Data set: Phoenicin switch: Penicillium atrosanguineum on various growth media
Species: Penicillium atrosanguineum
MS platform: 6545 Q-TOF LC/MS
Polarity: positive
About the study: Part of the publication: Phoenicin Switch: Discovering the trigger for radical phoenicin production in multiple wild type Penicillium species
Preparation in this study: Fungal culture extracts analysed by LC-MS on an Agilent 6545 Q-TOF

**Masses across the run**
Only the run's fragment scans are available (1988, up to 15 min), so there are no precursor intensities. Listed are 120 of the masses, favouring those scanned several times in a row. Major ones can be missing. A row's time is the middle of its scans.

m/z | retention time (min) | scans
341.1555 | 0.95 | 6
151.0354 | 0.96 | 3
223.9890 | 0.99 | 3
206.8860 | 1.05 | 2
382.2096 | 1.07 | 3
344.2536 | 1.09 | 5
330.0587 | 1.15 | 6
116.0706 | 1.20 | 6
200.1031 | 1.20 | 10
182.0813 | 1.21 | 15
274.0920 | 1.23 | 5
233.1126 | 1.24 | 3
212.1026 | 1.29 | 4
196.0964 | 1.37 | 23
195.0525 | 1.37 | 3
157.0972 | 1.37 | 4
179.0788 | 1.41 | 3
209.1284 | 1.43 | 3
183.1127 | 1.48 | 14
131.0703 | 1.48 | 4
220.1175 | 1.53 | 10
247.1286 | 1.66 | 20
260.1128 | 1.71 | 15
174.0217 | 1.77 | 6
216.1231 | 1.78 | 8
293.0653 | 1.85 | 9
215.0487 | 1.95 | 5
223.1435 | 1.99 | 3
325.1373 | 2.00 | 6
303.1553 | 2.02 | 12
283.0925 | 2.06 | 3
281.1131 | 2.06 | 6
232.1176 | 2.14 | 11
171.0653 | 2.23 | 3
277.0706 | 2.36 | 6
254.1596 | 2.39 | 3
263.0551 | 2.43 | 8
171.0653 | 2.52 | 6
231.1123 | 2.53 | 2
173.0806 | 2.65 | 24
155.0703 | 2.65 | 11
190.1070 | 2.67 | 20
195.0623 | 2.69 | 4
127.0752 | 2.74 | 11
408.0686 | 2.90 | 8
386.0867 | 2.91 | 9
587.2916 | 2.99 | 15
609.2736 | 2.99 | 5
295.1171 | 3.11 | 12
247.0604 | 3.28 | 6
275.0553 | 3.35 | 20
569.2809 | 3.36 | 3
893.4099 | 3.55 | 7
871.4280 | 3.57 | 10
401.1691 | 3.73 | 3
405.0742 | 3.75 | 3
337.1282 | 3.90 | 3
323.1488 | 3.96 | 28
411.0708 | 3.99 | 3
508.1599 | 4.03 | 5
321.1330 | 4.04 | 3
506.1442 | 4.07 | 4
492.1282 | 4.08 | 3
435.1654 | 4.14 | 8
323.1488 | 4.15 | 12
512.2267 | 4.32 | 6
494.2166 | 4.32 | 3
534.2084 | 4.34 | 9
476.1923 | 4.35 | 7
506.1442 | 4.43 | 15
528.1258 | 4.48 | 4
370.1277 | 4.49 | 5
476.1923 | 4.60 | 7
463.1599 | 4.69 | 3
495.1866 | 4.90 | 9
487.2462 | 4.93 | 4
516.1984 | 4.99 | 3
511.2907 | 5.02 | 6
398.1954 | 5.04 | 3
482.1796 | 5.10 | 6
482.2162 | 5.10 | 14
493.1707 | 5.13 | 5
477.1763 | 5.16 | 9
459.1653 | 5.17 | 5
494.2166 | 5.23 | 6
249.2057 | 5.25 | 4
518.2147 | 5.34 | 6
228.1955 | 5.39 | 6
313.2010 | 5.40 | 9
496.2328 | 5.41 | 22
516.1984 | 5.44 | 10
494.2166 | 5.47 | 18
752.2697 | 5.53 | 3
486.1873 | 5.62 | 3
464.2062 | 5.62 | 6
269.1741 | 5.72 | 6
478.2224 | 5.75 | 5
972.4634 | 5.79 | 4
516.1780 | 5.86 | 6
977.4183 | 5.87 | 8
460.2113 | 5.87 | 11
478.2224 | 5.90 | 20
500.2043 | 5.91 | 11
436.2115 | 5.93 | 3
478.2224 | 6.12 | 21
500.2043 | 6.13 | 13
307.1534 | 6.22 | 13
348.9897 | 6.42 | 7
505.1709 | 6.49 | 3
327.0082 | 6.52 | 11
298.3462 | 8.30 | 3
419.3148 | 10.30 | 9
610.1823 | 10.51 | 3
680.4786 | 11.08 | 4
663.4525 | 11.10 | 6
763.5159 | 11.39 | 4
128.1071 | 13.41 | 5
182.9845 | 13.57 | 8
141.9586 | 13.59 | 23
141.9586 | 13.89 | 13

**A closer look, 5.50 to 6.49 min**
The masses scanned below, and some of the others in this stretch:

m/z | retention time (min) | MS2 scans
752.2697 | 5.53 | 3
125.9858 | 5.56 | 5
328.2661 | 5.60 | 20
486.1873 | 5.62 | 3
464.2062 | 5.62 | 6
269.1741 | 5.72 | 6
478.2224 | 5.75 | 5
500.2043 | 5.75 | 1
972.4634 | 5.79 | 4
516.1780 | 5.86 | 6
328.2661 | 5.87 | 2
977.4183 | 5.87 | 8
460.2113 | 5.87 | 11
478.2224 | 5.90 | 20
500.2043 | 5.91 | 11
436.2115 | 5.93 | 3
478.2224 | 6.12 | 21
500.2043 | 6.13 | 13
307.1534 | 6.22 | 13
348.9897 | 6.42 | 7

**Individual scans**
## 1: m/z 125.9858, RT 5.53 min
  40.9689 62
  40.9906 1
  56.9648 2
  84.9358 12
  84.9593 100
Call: Reads as inorganic or metal-containing ion. (p = 0.80)

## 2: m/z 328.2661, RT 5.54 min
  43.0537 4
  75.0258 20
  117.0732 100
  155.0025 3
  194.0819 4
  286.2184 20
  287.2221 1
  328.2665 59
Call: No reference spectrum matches. Candidate ion formulas, none certain: C19H38NOS+, score 0.30. Losses from the precursor: C3H6 to 286.2184.

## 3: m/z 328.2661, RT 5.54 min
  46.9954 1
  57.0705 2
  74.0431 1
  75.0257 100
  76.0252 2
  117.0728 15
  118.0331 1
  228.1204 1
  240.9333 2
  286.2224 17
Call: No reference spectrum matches. Candidate ion formulas, none certain: C19H38NOS+, score 0.25.

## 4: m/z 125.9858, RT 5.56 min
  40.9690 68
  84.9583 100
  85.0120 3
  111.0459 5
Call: Reads as inorganic or metal-containing ion. A better scan would help confirm this. (p = 0.70)

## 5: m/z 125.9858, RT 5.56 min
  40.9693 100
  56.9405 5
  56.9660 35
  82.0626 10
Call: Reads as inorganic or metal-containing ion. (p = 0.80)

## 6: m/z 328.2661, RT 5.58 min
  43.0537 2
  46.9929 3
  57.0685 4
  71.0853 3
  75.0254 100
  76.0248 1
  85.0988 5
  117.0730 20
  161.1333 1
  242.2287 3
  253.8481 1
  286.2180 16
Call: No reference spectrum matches. Candidate ion formulas, none certain: C19H38NOS+, score 0.32.

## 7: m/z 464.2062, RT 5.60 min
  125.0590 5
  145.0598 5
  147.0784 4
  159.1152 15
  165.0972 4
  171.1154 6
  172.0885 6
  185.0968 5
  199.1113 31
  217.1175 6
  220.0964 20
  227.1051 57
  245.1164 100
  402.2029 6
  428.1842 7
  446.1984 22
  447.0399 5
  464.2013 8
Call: C27H30NO6+; most likely C27H29NO6 as [M+H]+. No structure assigned. (p = 0.83).
Fragment ions: 125.0590 C7H9O2+ | 171.1154 C13H15+ | 185.0968 C13H13O+ | 199.1113 C14H15O+ | 220.0964 C12H14NO3+ | 227.1051 C15H15O2+ | 245.1164 C15H17O3+ | 428.1842 C27H26NO4+ | 446.1984 C27H28NO5+ | 464.2013 C27H30NO6+ precursor

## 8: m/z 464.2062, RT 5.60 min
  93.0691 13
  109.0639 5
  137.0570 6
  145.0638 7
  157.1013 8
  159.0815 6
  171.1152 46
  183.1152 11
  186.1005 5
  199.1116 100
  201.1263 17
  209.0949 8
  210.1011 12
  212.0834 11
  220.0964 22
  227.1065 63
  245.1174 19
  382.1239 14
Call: C27H30NO6+; most likely C27H29NO6 as [M+H]+. No structure assigned. (p = 0.74).
Fragment ions: 93.0691 C7H9+ | 109.0639 C7H9O+ | 145.0638 C10H9O+ | 157.1013 C12H13+ | 199.1116 C14H15O+ | 201.1263 C14H17O+ | 209.0949 C15H13O+ | 212.0834 C14H12O2+• | 220.0964 C12H14NO3+ | 227.1065 C15H15O2+ | 245.1174 C15H17O3+

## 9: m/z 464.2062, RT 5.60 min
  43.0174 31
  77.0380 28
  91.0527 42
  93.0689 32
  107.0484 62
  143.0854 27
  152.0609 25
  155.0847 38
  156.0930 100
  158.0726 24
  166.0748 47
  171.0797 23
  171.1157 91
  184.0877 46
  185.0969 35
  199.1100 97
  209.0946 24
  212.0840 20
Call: C27H30NO6+; most likely C27H29NO6 as [M+H]+. No structure assigned. (p = 0.72).
Fragment ions: 43.0174 C2H3O+ | 77.0380 C6H5+ | 93.0689 C7H9+ | 107.0484 C7H7O+ | 143.0854 C11H11+ | 152.0609 C12H8+• | 155.0847 C12H11+ | 156.0930 C12H12+• | 158.0726 C11H10O+• | 171.0797 C12H11O+ | 171.1157 C13H15+ | 184.0877 C13H12O+• | 185.0969 C13H13O+ | 199.1100 C14H15O+ | 209.0946 C15H13O+ | 212.0840 C14H12O2+•

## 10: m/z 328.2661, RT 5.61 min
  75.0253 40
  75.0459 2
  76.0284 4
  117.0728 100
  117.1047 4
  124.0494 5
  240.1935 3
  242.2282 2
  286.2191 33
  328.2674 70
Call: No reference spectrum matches. Candidate ion formulas, none certain: C19H38NOS+, score 0.29. Losses from the precursor: C3H6 to 286.2191.

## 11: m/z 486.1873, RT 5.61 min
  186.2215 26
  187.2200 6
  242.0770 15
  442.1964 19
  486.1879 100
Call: Comes out with scan 7, and the two masses fit one molecule, C27H29NO6, as [M+H]+ there and [M+Na]+ here. So this ion is probably C27H29NNaO6+.
Fragment ions: 242.0770 C12H13NNaO3+ | 442.1964 C26H29NNaO4+ | 486.1879 C27H29NNaO6+ precursor

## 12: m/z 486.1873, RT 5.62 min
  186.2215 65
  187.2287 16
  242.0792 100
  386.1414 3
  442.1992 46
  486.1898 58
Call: Comes out with scan 7, and together they fit one molecule, C27H29NO6, as [M+H]+ there and [M+Na]+ here. That would make the ion C27H29NNaO6+.
Fragment ions: 442.1992 C26H29NNaO4+ | 486.1898 C27H29NNaO6+ precursor

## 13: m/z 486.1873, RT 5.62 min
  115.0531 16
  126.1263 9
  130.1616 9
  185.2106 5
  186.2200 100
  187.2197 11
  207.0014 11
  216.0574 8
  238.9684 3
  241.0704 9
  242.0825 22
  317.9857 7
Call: Comes out with scan 7, and together they fit one molecule, C27H29NO6, as [M+H]+ there and [M+Na]+ here. So this ion is probably C27H29NNaO6+.

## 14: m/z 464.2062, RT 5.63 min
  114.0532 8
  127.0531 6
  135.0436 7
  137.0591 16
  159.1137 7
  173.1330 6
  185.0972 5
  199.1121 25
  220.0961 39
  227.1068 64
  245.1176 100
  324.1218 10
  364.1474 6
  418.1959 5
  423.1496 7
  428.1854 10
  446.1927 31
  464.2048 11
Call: C27H30NO6+; most likely C27H29NO6 as [M+H]+. No structure assigned. (p = 0.83).
Fragment ions: 127.0531 C10H7+ | 135.0436 C8H7O2+ | 137.0591 C8H9O2+ | 173.1330 C13H17+ | 199.1121 C14H15O+ | 220.0961 C12H14NO3+ | 227.1068 C15H15O2+ | 245.1176 C15H17O3+ | 324.1218 C19H18NO4+ | 428.1854 C27H26NO4+ | 446.1927 C27H28NO5+ | 464.2048 C27H30NO6+ precursor

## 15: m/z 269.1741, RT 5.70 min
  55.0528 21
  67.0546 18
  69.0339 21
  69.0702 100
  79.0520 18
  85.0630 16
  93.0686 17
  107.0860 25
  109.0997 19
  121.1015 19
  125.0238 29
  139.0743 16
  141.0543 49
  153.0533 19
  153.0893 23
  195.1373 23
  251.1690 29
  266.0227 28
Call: C15H25O4+; most likely C15H24O4 as [M+H]+. No structure assigned. (p = 0.97).
Candidates for C15H24O4 [M+H]+, with the chance of each: CCCCCCCC(O)Cc1cc(O)c(C)c(=O)o1 (in silico), p=0.14 | 4-hydroxy-6-(7-hydroxy-7-methyloctyl)-3-methylpyran-2-one, Cc1c(O)cc(CCCCCCC(C)(C)O)oc1=O, p=0.04 | CCC(C)C(O)C(C)CCc1cc(O)c(C)c(=O)o1 (in silico), p=0.03 | CCC(C)CC(C)C(O)Cc1cc(O)c(C)c(=O)o1 (in silico), p=0.03 | none of these, p=0.76
Fragment ions: 67.0546 C5H7+ | 69.0339 C4H5O+ | 69.0702 C5H9+ | 107.0860 C8H11+ | 121.1015 C9H13+ | 125.0238 C6H5O3+ | 139.0743 C8H11O2+ | 141.0543 C7H9O3+ | 153.0533 C8H9O3+ | 195.1373 C12H19O2+

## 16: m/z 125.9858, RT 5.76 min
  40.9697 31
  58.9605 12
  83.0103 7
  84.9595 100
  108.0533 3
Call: Reads as inorganic or metal-containing ion. A better scan would help confirm this. (p = 0.63)

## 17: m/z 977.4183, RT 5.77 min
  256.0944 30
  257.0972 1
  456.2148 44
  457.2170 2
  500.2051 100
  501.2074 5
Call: Best ion formula, uncertain: C56H62N2NaO12+. (p = 0.64).
Fragment ions: 256.0944 C13H15NNaO3+

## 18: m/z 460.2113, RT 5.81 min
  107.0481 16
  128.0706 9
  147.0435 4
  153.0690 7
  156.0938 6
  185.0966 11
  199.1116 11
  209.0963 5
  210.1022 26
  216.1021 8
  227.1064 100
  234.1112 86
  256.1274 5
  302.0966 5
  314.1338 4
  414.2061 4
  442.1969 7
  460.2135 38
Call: Ion formula C28H30NO5+; adduct and structure open. (p = 0.96).
Fragment ions: 107.0481 C7H7O+ | 128.0706 C6H10NO2+ | 147.0435 C9H7O2+ | 153.0690 C12H9+ | 185.0966 C13H13O+ | 199.1116 C14H15O+ | 209.0963 C15H13O+ | 210.1022 C15H14O+• | 216.1021 C13H14NO2+ | 227.1064 C15H15O2+ | 234.1112 C13H16NO3+ | 414.2061 C27H28NO3+ | 460.2135 C28H30NO5+ precursor

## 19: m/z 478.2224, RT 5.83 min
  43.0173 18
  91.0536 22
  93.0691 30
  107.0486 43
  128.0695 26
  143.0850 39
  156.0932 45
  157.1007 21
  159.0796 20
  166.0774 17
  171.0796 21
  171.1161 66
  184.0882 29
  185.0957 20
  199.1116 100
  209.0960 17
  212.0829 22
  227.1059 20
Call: Best ion formula, uncertain: C28H32NO6+. A better scan would help confirm this. (p = 0.71).
Fragment ions: 43.0173 C2H3O+ | 91.0536 C7H7+ | 93.0691 C7H9+ | 107.0486 C7H7O+ | 128.0695 C6H10NO2+ | 143.0850 C11H11+ | 156.0932 C12H12+• | 157.1007 C12H13+ | 159.0796 C11H11O+ | 166.0774 C13H10+• | 171.0796 C12H11O+ | 171.1161 C13H15+ | 184.0882 C13H12O+• | 185.0957 C13H13O+ | 199.1116 C14H15O+ | 209.0960 C15H13O+ | 212.0829 C14H12O2+• | 227.1059 C15H15O2+

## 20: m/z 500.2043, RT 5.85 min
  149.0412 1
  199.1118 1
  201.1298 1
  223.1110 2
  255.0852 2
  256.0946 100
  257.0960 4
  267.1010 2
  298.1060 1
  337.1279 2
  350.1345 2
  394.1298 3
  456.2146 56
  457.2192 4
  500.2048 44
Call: Best ion formula, uncertain: C28H31NNaO6+. Another ion of the same compound would help confirm this. (p = 0.69).
Fragment ions: 256.0946 C13H15NNaO3+ | 456.2146 C27H31NNaO4+ | 500.2048 C28H31NNaO6+ precursor

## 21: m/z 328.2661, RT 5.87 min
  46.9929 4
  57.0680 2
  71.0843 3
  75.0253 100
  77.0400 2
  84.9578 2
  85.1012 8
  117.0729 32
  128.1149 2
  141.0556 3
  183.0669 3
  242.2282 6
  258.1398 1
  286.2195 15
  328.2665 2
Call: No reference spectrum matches. Candidate ion formulas, none certain: C19H38NOS+, score 0.26. Losses from the precursor: C3H6 to 286.2195. Small ions: 85.1012 C6H13+.

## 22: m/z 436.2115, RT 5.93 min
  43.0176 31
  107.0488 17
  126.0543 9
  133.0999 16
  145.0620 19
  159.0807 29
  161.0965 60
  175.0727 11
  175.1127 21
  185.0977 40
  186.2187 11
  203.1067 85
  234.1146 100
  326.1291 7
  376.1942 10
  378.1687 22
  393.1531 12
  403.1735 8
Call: Ion formula C26H30NO5+; adduct and structure open. A better scan would help confirm this. (p = 0.95).
Fragment ions: 43.0176 C2H3O+ | 107.0488 C7H7O+ | 126.0543 C6H8NO2+ | 133.0999 C10H13+ | 159.0807 C11H11O+ | 161.0965 C11H13O+ | 203.1067 C13H15O2+ | 378.1687 C23H24NO4+

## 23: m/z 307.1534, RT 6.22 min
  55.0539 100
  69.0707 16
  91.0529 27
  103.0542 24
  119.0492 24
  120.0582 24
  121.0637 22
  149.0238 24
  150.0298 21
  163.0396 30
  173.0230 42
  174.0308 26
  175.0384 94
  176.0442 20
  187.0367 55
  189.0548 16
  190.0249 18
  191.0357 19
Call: C17H23O5+; most likely C17H22O5 as [M+H]+. No structure assigned. (p = 0.88).
Candidates for C17H22O5 [M+H]+, with the chance of each: CCCCCCCC1CC2=CC(=O)C(C(=O)O)=C(O)C2=CO1, p=0.15 | none of these, p=0.85
Fragment ions: 55.0539 C4H7+ | 69.0707 C5H9+ | 103.0542 C8H7+ | 119.0492 C8H7O+ | 121.0637 C8H9O+ | 149.0238 C8H5O3+ | 150.0298 C8H6O3+• | 163.0396 C9H7O3+ | 174.0308 C10H6O3+• | 175.0384 C10H7O3+ | 189.0548 C11H9O3+ | 190.0249 C10H6O4+•

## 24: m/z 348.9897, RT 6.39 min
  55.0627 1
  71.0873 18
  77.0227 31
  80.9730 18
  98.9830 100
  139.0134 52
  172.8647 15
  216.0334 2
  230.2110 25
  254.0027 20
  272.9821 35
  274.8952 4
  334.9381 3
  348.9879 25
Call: Best ion formula, uncertain: C9H18Cl3NaO4P+. A better scan would help confirm this.

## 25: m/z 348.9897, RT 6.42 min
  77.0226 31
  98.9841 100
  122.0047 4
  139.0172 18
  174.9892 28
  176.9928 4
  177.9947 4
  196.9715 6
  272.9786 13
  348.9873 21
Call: Best ion formula, uncertain: C9H18Cl3NaO4P+.

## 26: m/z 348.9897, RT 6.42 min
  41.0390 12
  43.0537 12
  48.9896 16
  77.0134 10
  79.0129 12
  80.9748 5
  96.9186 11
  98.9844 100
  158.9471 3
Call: Best ion formula, uncertain: C9H18Cl3NaO4P+.

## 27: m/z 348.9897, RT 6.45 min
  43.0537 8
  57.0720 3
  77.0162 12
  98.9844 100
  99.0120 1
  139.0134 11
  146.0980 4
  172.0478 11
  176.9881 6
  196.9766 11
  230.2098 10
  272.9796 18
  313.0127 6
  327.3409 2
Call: Best ion formula, uncertain: C9H18Cl3NaO4P+. A better scan would help confirm this.

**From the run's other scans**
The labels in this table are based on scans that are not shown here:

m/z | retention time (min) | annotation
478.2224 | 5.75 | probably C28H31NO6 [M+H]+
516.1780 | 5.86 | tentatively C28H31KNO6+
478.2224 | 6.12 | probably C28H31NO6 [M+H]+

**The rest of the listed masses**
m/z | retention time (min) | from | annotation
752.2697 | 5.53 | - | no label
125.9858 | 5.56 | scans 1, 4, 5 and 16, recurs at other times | probably an inorganic or metal-containing ion (perhaps background, or a peak's tail)
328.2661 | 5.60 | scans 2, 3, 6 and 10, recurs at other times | no label (perhaps background, or a peak's tail)
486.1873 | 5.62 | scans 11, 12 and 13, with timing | probably [M+Na]+ of the molecule that gives 464.2062 (C27H29NO6)
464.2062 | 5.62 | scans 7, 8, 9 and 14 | probably C27H29NO6 [M+H]+
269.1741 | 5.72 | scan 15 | probably C15H24O4 [M+H]+
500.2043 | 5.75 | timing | probably [M+Na]+ of the molecule that gives 478.2224 (C28H31NO6)
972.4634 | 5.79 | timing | probably [2M+NH4]+ of the molecule that gives 478.2224 (C28H31NO6)
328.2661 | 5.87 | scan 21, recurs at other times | no label (perhaps background, or a peak's tail)
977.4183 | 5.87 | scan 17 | tentatively C56H62N2NaO12+
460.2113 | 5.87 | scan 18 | C28H30NO5+
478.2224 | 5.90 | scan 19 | tentatively C28H32NO6+
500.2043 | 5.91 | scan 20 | tentatively C28H31NNaO6+
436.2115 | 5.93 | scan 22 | probably C26H30NO5+
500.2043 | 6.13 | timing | probably [M+Na]+ of the molecule that gives 478.2224 (C28H31NO6)
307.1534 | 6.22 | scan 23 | probably C17H22O5 [M+H]+
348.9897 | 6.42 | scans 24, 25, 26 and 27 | tentatively C9H18Cl3NaO4P+

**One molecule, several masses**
- At 5.62 min, 2 masses probably come from one molecule, C27H29NO6: 464.2062 [M+H]+ and 486.1873 [M+Na]+.
- At 5.75 min, 3 masses probably come from one molecule, C28H31NO6: 478.2224 [M+H]+, 500.2043 [M+Na]+ and 972.4634 [2M+NH4]+.
- At 6.12 min, 2 masses probably come from one molecule, C28H31NO6: 478.2224 [M+H]+ and 500.2043 [M+Na]+.